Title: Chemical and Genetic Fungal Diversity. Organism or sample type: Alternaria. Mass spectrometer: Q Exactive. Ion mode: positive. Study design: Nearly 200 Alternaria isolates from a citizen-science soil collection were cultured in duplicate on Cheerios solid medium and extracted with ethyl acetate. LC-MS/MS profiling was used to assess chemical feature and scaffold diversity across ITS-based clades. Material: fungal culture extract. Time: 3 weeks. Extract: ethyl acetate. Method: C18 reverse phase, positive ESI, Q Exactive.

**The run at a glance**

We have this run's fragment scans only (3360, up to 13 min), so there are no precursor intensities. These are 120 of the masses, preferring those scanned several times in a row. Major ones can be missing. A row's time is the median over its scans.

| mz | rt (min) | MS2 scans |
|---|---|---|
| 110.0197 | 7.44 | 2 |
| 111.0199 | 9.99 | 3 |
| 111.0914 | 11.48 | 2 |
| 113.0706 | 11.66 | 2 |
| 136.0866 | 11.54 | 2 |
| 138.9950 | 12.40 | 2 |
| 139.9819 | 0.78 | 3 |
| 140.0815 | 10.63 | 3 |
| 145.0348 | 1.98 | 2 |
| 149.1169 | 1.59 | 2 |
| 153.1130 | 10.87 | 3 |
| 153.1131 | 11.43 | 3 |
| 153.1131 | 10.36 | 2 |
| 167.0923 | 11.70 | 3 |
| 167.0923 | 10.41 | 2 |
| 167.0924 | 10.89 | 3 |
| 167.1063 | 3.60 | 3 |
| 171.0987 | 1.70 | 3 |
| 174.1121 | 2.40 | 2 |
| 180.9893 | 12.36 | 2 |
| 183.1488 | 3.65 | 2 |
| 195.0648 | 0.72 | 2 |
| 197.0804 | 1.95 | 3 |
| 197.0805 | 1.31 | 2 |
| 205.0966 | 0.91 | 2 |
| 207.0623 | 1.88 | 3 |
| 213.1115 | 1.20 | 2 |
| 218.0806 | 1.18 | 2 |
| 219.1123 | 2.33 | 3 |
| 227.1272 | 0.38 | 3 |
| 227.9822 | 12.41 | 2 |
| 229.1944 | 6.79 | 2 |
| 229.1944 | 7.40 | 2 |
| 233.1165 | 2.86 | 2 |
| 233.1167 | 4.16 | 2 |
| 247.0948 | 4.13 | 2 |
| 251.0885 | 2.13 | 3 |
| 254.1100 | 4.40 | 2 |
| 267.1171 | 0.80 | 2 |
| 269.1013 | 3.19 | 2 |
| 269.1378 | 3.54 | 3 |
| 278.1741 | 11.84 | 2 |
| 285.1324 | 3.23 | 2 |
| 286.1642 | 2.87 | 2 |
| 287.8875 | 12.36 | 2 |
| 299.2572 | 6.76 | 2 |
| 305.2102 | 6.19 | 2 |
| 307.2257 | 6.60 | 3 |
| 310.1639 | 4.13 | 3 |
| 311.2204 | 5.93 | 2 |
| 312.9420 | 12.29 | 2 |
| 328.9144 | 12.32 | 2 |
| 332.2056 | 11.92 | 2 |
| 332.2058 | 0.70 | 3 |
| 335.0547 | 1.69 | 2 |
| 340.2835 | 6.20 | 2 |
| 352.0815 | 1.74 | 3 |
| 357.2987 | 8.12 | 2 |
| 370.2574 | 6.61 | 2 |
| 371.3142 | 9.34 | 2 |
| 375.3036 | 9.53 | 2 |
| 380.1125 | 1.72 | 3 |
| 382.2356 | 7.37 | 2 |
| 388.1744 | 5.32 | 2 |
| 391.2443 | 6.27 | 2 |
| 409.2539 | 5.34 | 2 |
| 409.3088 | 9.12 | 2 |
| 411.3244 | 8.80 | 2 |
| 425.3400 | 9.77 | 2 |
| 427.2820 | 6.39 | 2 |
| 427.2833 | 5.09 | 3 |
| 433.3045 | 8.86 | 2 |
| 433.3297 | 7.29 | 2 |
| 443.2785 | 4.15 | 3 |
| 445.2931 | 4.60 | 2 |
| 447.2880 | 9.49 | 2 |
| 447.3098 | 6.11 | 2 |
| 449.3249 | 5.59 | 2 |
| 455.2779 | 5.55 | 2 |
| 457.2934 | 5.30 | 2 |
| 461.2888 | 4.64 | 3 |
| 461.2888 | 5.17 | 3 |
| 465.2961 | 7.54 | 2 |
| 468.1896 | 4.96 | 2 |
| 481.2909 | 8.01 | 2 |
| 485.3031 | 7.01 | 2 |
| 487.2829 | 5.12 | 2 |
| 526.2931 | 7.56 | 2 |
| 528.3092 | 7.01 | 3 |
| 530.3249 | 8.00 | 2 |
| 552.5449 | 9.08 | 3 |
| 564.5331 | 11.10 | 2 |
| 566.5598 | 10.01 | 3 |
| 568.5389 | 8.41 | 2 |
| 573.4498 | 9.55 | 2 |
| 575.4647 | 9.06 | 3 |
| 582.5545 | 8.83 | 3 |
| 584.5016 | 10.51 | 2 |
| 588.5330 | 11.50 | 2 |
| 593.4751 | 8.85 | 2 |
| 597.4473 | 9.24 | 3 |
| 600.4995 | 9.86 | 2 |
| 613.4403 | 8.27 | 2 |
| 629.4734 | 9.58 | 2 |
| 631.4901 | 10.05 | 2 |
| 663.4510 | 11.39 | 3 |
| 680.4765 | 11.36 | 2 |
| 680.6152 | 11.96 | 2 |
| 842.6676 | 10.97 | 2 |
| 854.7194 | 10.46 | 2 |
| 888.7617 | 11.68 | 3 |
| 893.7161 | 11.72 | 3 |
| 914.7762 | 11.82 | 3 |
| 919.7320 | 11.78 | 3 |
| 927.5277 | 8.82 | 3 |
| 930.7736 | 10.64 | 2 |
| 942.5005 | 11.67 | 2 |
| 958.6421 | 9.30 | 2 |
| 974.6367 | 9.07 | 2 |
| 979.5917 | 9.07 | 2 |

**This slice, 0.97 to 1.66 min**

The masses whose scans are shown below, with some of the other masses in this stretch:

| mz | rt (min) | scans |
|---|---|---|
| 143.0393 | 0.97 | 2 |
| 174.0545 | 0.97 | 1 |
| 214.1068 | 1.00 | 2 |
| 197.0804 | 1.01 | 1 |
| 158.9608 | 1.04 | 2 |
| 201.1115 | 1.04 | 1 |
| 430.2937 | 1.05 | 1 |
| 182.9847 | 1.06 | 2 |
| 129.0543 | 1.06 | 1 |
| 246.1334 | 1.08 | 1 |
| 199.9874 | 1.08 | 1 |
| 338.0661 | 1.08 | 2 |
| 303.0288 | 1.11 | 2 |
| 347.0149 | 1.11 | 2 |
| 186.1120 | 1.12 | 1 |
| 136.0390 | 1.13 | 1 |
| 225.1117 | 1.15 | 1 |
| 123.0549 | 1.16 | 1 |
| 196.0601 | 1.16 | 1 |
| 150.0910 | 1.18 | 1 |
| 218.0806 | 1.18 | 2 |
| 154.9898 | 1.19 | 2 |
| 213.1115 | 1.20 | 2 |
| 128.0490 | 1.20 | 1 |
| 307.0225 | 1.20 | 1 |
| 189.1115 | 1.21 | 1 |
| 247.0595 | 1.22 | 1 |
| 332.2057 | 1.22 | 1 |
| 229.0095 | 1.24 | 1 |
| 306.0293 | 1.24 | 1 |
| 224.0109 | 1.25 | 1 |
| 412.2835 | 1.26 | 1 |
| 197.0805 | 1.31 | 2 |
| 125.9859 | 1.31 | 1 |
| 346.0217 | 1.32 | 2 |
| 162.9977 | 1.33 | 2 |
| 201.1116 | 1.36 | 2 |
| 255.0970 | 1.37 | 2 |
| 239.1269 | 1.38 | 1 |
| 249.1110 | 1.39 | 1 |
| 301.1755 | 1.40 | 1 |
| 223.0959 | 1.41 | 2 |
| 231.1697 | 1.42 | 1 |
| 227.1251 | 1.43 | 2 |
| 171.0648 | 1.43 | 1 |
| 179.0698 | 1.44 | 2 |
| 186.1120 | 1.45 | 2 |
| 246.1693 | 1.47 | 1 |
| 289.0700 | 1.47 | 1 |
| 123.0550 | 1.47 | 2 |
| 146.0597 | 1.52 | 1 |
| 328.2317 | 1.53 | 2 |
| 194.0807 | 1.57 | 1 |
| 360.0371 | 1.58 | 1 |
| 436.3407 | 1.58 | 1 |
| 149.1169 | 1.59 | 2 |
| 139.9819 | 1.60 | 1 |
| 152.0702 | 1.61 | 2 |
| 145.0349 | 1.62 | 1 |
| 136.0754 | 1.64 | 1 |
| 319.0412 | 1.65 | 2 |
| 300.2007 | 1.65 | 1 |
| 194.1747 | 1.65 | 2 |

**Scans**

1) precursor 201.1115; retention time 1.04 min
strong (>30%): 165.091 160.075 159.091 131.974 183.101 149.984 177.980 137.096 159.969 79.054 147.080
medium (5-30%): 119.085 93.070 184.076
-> Likely formula C10H16O4 ([M+H]+, ion C10H17O4+).

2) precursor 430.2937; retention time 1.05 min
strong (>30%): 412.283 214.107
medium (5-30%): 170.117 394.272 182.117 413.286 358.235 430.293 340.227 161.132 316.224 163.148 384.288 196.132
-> [M+H]+ of C26H39NO4, probably CCC(C)c1c(O)c(C(=O)C2C3C(C)CC(C)CC3C=CC2C2(C)OC2C)c(O)n1C.
Fragment ions: 430.293 = C26H40NO4+ precursor; 412.283 = C26H38NO3+ loss of H2O; 394.272 = C26H36NO2+ loss of 2 H2O; 384.288 = C25H38NO2+ loss of CH2O2; 358.235 = C22H32NO3+ (*C1C=CC2CC(C)CC(C)C2C1C(=O)c1c(O)c(C(C)CC)n(C)c1O); 340.227 = C22H30NO2+ loss of C4H10O2; 214.107 = C10H16NO4+; 196.132 = C11H18NO2+; 182.117 = C10H16NO2+; 170.117 = C9H16NO2+ (*c1c(O)c(C(C)CC)n(C)c1O); 163.148 = C12H19+; 161.132 = C12H17+
Candidates for C26H39NO4 [M+H]+, with the chance of each: CCC(C)c1c(O)c(C(=O)C2C3C(C)CC(C)CC3C=CC2C2(C)OC2C)c(O)n1C (74%); C=C(C(C)O)C1C=CC2CC(C)CC(C)C2C1C(O)=C1C(=O)C(C(C)CC)N(C)C1=O (8%); CC1=CC2CC(C)CC(C)C2C(C(=O)C2=C(O)C(C(C)C)N(C)C2=O)C1C1(C)OC1C (3%); not listed (15%)

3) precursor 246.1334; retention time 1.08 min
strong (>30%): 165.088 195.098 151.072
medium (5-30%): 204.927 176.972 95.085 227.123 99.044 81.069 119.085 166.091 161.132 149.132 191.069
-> By mass alone: 99.044 C5H7O2+, 95.085 C7H11+, 81.069 C6H9+.

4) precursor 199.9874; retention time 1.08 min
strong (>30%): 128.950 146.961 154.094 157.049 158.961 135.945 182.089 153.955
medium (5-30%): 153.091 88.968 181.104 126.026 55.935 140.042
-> Probably not a sample metabolite as such: iron adduct ion, FeC5H8N2O3+. A better scan would help confirm this.

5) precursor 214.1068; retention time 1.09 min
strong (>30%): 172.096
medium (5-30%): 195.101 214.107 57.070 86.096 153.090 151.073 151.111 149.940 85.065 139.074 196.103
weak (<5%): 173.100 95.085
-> Likely formula C10H15NO4 ([M+H]+, ion C10H16NO4+).
Fragment ions: 214.107 = C10H16NO4+ precursor; 172.096 = C8H14NO3+ loss of C2H2O; 153.090 = C9H13O2+ loss of CH3NO2; 86.096 = C5H12N+; 85.065 = C5H9O+; 57.070 = C4H9+

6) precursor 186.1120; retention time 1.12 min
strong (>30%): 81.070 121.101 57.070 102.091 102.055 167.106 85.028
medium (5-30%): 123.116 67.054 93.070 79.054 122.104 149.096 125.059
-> Likely formula C9H15NO3 ([M+H]+, ion C9H16NO3+). A better scan would help confirm this.
Fragment ions: 125.059 = C7H9O2+ loss of C2H7NO; 102.091 = C5H12NO+ loss of C4H4O2; 102.055 = C4H8NO2+ loss of C5H8O; 93.070 = C7H9+ loss of C2H7NO3; 85.028 = C4H5O2+; 81.070 = C6H9+; 79.054 = C6H7+; 67.054 = C5H7+; 57.070 = C4H9+
Candidates for C9H15NO3 [M+H]+, with the chance of each: CC(=O)CC(=O)NC(=O)CC(C)C (in silico) (6%); 2-methyl-N-(3-oxobutanoyl)butanamide, CCC(C)C(=O)NC(=O)CC(C)=O (5%); N-(3-oxobutanoyl)pentanamide, CCCCC(=O)NC(=O)CC(C)=O (4%); not listed (85%)

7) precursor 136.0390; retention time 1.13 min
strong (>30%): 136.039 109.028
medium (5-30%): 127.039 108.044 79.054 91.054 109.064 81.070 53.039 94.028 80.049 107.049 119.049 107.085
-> Ion formula C7H6NO2+; adduct and structure open.

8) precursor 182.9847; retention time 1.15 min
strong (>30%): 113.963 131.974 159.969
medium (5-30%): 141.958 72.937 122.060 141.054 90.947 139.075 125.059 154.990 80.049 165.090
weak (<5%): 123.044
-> Likely inorganic or metal-containing ion.

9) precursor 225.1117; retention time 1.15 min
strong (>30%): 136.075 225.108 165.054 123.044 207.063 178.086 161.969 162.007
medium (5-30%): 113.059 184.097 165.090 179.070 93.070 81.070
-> Losses from the precursor: C2H6O to 179.070, C2H4O2 to 165.090, C5H8O4 to 93.070. By mass alone: 123.044 C7H7O2+, 113.059 C6H9O2+, 93.070 C7H9+, 81.070 C6H9+.

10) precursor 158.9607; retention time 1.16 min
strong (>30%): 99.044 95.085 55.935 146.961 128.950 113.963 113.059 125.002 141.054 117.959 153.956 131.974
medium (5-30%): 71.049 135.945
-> Probably not a sample metabolite as such: iron adduct ion, FeC3H5NO3+.

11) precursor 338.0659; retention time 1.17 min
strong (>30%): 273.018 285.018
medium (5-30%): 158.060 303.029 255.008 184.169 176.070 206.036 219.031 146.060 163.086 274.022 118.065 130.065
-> Likely formula C12H14Cl2N2O4 ([M+NH4]+, ion C12H18Cl2N3O4+). Class: Benzene and substituted derivatives.
Fragment ions: 303.029 = C12H13Cl2N2O3+ loss of H2O + NH3; 285.018 = C12H11Cl2N2O2+ loss of 2 H2O + NH3; 273.018 = C11H11Cl2N2O2+; 255.008 = C11H9Cl2N2O+; 219.031 = C11H8ClN2O+; 206.036 = C11H9ClNO+; 176.070 = C10H10NO2+; 163.086 = C9H11N2O+; 158.060 = C10H8NO+; 146.060 = C9H8NO+; 130.065 = C9H8N+; 118.065 = C8H8N+
Candidates for C12H14Cl2N2O4 [M+NH4]+, with the chance of each: NC(=O)c1ccc(C(O)C(CO)NC(=O)C(Cl)Cl)cc1 (18%); O=CNc1ccc(C(O)C(CO)NC(=O)C(Cl)Cl)cc1 (in silico) (12%); not listed (70%)

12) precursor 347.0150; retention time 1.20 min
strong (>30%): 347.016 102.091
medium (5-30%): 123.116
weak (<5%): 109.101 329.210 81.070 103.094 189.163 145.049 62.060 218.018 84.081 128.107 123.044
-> By mass alone: 145.049 C6H9O4+, 123.116 C9H15+, 109.101 C8H13+, 102.091 C5H12NO+, 81.070 C6H9+.

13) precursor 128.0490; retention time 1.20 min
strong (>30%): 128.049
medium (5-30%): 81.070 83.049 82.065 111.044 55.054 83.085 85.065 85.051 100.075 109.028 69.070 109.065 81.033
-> Ion formula C9H6N+; adduct and structure open. This ion alone may not settle the call.

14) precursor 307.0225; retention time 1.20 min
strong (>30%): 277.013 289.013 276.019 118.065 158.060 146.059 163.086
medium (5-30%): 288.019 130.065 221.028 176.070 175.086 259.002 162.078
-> Likely metal adduct ion.

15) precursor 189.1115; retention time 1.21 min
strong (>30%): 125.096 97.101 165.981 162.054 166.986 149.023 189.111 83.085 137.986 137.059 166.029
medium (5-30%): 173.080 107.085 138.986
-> Likely formula C9H16O4 ([M+H]+, ion C9H17O4+).

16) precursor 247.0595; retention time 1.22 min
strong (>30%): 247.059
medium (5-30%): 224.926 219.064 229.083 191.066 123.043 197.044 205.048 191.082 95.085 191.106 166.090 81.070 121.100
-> Best ion formula, uncertain: C13H11O5+. This spectrum alone may not be enough to confirm it.

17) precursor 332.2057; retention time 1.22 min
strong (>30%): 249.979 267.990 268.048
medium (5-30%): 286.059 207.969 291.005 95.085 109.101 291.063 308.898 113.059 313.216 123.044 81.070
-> Best ion formula, uncertain: C16H30NO6+. A better scan would help confirm this. Much of the strong signal is not assigned to this ion.

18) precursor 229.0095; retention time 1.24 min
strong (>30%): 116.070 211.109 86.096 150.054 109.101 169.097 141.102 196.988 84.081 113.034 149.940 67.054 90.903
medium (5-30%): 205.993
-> Unassigned.

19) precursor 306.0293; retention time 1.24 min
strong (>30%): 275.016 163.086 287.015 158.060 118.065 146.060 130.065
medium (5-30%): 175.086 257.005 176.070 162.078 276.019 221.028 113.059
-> By mass alone: 130.065 C9H8N+, 118.065 C8H8N+, 113.059 C6H9O2+. Possible markers: 130.065 (indole methylene).

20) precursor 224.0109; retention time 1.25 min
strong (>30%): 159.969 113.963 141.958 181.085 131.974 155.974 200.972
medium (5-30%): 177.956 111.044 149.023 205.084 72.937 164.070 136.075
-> Probably not a sample metabolite as such: iron adduct ion, FeC7H10N3O2+.

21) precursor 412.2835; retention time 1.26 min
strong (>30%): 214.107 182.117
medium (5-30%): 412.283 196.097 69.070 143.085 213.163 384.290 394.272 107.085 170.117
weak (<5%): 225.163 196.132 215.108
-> Likely formula C26H37NO3 ([M+H]+, ion C26H38NO3+).

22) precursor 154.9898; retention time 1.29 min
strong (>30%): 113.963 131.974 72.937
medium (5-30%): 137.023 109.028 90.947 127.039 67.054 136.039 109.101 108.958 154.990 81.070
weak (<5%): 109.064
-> Probably not a sample metabolite as such: iron adduct ion, FeC4H7N2O+.

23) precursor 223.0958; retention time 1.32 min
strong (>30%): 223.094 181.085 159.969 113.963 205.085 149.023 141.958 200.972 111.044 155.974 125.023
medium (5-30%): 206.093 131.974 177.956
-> Losses from the precursor: H2O to 205.085, C2H2O to 181.085. By mass alone: 125.023 C6H5O3+, 111.044 C6H7O2+.

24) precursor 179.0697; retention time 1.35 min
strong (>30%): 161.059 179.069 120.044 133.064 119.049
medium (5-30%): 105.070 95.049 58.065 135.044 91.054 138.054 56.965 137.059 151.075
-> Likely formula C10H10O3 ([M+H]+, ion C10H11O3+).
Fragment ions: 179.069 = C10H11O3+ precursor; 161.059 = C10H9O2+ loss of H2O; 151.075 = C9H11O2+ loss of CO; 137.059 = C8H9O2+ loss of C2H2O; 135.044 = C8H7O2+ loss of C2H4O; 133.064 = C9H9O+ loss of CH2O2; 119.049 = C8H7O+ loss of C2H4O2; 105.070 = C8H9+ loss of C2H2O3; 95.049 = C6H7O+ loss of C4H4O2; 91.054 = C7H7+ loss of C3H4O3

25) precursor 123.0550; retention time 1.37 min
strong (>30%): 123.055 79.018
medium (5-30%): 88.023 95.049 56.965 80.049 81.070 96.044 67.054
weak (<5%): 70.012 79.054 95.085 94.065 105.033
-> [M+H]+ of C6H6N2O, probably Nicotinamide, NC(=O)c1cccnc1.

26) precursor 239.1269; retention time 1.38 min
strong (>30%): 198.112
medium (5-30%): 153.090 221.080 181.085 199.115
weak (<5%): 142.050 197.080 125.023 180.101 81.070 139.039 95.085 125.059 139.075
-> Likely formula C13H18O4 ([M+H]+, ion C13H19O4+). Much of the strong signal is not assigned to this ion.

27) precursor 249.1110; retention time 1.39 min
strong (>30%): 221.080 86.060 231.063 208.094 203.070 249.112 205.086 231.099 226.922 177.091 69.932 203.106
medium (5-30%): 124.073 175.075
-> Best ion formula, uncertain: C14H17O4+.
Fragment ions: 249.112 = C14H17O4+ precursor; 221.080 = C12H13O4+ loss of C2H4; 205.086 = C12H13O3+ loss of C2H4O; 203.106 = C13H15O2+ loss of CH2O2; 203.070 = C12H11O3+ loss of C2H6O; 177.091 = C11H13O2+ loss of C3H4O2; 175.075 = C11H11O2+ loss of C3H6O2
Candidates for C14H16O4 [M+H]+, with the chance of each: Spiciferone B, CCC1(C)C(=O)C=Cc2c1oc(CO)c(C)c2=O (10%); Spiciferone C, CCC1(C)C(=O)C=Cc2c1oc(C)c(CO)c2=O (5%); nigerapyrone D, COc1cc(C=CC(C)=CC(C)=O)oc(=O)c1C (4%); not listed (81%)

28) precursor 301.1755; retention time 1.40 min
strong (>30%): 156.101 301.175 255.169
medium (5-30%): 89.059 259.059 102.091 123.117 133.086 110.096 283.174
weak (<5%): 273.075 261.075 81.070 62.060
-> Losses from the precursor: CH2O2 to 255.169. Formula candidates: C14H25N2O5+ 0.66. Top candidate: [M+H]+ of C14H24N2O5. Under C14H25N2O5+: assigned ions: 255.169 C13H23N2O3+, 156.101 C8H14NO2+, 133.086 C6H13O3+, 123.117 C9H15+, 110.096 C7H12N+, 102.091 C5H12NO+, 89.059 C4H9O2+, 81.070 C6H9+.

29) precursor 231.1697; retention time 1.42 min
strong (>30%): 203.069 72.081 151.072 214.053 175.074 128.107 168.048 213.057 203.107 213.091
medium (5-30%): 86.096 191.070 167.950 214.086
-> Ion formula C11H23N2O3+; adduct and structure open. A better scan would help confirm this.

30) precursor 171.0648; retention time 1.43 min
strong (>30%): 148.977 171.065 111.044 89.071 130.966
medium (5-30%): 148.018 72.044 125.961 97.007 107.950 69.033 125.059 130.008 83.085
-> Best ion formula, uncertain: C8H11O4+.

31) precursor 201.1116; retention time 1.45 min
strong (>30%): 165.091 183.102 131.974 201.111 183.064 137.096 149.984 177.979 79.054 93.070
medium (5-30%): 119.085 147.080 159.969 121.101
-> Likely formula C10H16O4 ([M+H]+, ion C10H17O4+).
Fragment ions: 201.111 = C10H17O4+ precursor; 183.102 = C10H15O3+ loss of H2O; 165.091 = C10H13O2+ loss of 2 H2O; 147.080 = C10H11O+ loss of 3 H2O; 137.096 = C9H13O+ loss of CH2O2 + H2O; 119.085 = C9H11+; 93.070 = C7H9+; 79.054 = C6H7+

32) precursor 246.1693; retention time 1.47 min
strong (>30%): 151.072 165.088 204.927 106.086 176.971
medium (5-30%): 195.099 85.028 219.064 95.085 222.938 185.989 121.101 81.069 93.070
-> Ion formula C12H24NO4+; adduct and structure open. A better scan would help confirm this. Much of the strong signal is not assigned to this ion.

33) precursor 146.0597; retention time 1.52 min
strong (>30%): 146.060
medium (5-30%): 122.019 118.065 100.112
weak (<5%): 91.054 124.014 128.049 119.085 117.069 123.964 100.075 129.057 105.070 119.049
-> Best ion formula, uncertain: C9H8NO+.

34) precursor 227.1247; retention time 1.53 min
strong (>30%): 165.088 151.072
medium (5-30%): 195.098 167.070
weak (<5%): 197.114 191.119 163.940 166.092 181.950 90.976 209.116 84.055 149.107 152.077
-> Best ion formula, uncertain: C10H20NaO4+. This spectrum alone may not be enough to confirm it.
Fragment ions: 197.114 = C9H18NaO3+ loss of CH2O; 195.098 = C9H16NaO3+ loss of CH4O; 165.088 = C8H14NaO2+ loss of C2H6O2; 151.072 = C7H12NaO2+ loss of C3H8O2

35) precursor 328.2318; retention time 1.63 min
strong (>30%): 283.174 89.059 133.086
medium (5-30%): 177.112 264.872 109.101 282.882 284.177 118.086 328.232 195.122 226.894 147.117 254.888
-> [M+NH4]+ of C14H30O7; best candidate, uncertain: CCOCCOCCOCCOCCOCCOCCO.
Fragment ions: 328.232 = C14H34NO7+ precursor; 283.174 = C12H27O7+ loss of C2H7N; 195.122 = C8H19O5+; 177.112 = C8H17O4+; 147.117 = C11H15+; 133.086 = C6H13O3+; 109.101 = C8H13+; 89.059 = C4H9O2+
Candidates for C14H30O7 [M+NH4]+, with the chance of each: CCOCCOCCOCCOCCOCCOCCO (59%); not listed (41%)

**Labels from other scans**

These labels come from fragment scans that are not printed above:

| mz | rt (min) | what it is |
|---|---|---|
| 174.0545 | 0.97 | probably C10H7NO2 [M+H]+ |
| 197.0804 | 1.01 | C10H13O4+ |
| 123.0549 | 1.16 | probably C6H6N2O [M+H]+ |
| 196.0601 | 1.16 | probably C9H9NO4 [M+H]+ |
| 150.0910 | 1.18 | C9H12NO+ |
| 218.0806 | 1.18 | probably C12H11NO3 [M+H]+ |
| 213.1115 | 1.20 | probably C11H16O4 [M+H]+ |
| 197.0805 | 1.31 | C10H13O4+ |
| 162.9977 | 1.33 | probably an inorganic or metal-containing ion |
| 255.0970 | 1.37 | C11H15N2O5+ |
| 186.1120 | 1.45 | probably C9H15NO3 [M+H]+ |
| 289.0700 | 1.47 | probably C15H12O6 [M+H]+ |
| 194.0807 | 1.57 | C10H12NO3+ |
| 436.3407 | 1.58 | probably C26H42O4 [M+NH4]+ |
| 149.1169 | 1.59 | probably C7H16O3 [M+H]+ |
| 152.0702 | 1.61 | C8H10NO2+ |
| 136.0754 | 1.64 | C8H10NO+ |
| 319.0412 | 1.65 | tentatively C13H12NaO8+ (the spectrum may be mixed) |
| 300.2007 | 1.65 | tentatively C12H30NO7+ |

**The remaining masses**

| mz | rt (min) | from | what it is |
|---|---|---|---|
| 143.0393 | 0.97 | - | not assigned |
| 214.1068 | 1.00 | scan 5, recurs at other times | probably C10H15NO4 [M+H]+ (perhaps background, or a peak's tail) |
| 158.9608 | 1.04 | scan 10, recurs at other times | probably an iron adduct ion (perhaps background, or a peak's tail) |
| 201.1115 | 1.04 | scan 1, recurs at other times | probably C10H16O4 [M+H]+ (perhaps background, or a peak's tail) |
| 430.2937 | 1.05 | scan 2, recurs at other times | likely CCC(C)c1c(O)c(C(=O)C2C3C(C)CC(C)CC3C=CC2C2(C)OC2C)c(O)n1C, C26H39NO4 [M+H]+ (perhaps background, or a peak's tail) |
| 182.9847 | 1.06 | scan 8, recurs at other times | probably an inorganic or metal-containing ion (perhaps background, or a peak's tail) |
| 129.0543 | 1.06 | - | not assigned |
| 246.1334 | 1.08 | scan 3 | not assigned |
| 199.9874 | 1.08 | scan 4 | probably an iron adduct ion |
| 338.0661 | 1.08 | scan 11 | probably C12H14Cl2N2O4 [M+NH4]+ |
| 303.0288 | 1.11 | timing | probably [M+H-H2O]+ of the molecule that gives 338.0661 (C12H14Cl2N2O4) |
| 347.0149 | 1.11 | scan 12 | not assigned |
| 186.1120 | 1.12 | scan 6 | probably C9H15NO3 [M+H]+ |
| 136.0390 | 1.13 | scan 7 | probably C7H6NO2+ |
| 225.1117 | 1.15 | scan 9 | not assigned |
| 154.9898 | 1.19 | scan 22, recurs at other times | probably an iron adduct ion (perhaps background, or a peak's tail) |
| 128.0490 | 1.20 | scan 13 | probably C9H6N+ |
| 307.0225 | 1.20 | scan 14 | probably a metal adduct ion |
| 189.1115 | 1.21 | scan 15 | probably C9H16O4 [M+H]+ |
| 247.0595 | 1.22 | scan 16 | tentatively C13H11O5+ |
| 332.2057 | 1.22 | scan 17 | tentatively C16H30NO6+ (the spectrum may be mixed) |
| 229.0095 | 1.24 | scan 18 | not assigned |
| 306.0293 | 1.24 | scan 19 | not assigned |
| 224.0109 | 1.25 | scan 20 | probably an iron adduct ion |
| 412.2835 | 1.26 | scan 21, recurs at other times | probably C26H37NO3 [M+H]+ (perhaps background, or a peak's tail) |
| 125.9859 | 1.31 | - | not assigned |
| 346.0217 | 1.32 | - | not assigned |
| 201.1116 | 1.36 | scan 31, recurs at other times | probably C10H16O4 [M+H]+ (perhaps background, or a peak's tail) |
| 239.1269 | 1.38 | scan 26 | probably C13H18O4 [M+H]+ (the spectrum may be mixed) |
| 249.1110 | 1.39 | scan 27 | tentatively C14H17O4+ |
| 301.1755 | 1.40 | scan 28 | not assigned |
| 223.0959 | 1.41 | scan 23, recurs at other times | not assigned (perhaps background, or a peak's tail) |
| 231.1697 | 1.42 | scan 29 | probably C11H23N2O3+ |
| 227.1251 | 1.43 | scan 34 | tentatively C10H20NaO4+ |
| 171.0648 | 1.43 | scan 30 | tentatively C8H11O4+ |
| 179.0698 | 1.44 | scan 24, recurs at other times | probably C10H10O3 [M+H]+ (perhaps background, or a peak's tail) |
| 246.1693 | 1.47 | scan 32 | probably C12H24NO4+ (the spectrum may be mixed) |
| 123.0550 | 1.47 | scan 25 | likely Nicotinamide, C6H6N2O [M+H]+ |
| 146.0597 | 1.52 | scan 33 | tentatively C9H8NO+ |
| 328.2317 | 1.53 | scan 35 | tentatively CCOCCOCCOCCOCCOCCOCCO, C14H30O7 [M+NH4]+, usually a lab contaminant |
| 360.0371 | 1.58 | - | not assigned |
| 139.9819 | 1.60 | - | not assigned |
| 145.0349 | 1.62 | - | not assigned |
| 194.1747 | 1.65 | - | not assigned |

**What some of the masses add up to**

- At 1.08 min, 2 masses probably come from one molecule, C12H14Cl2N2O4: 338.0661 [M+NH4]+ and 303.0288 [M+H-H2O]+.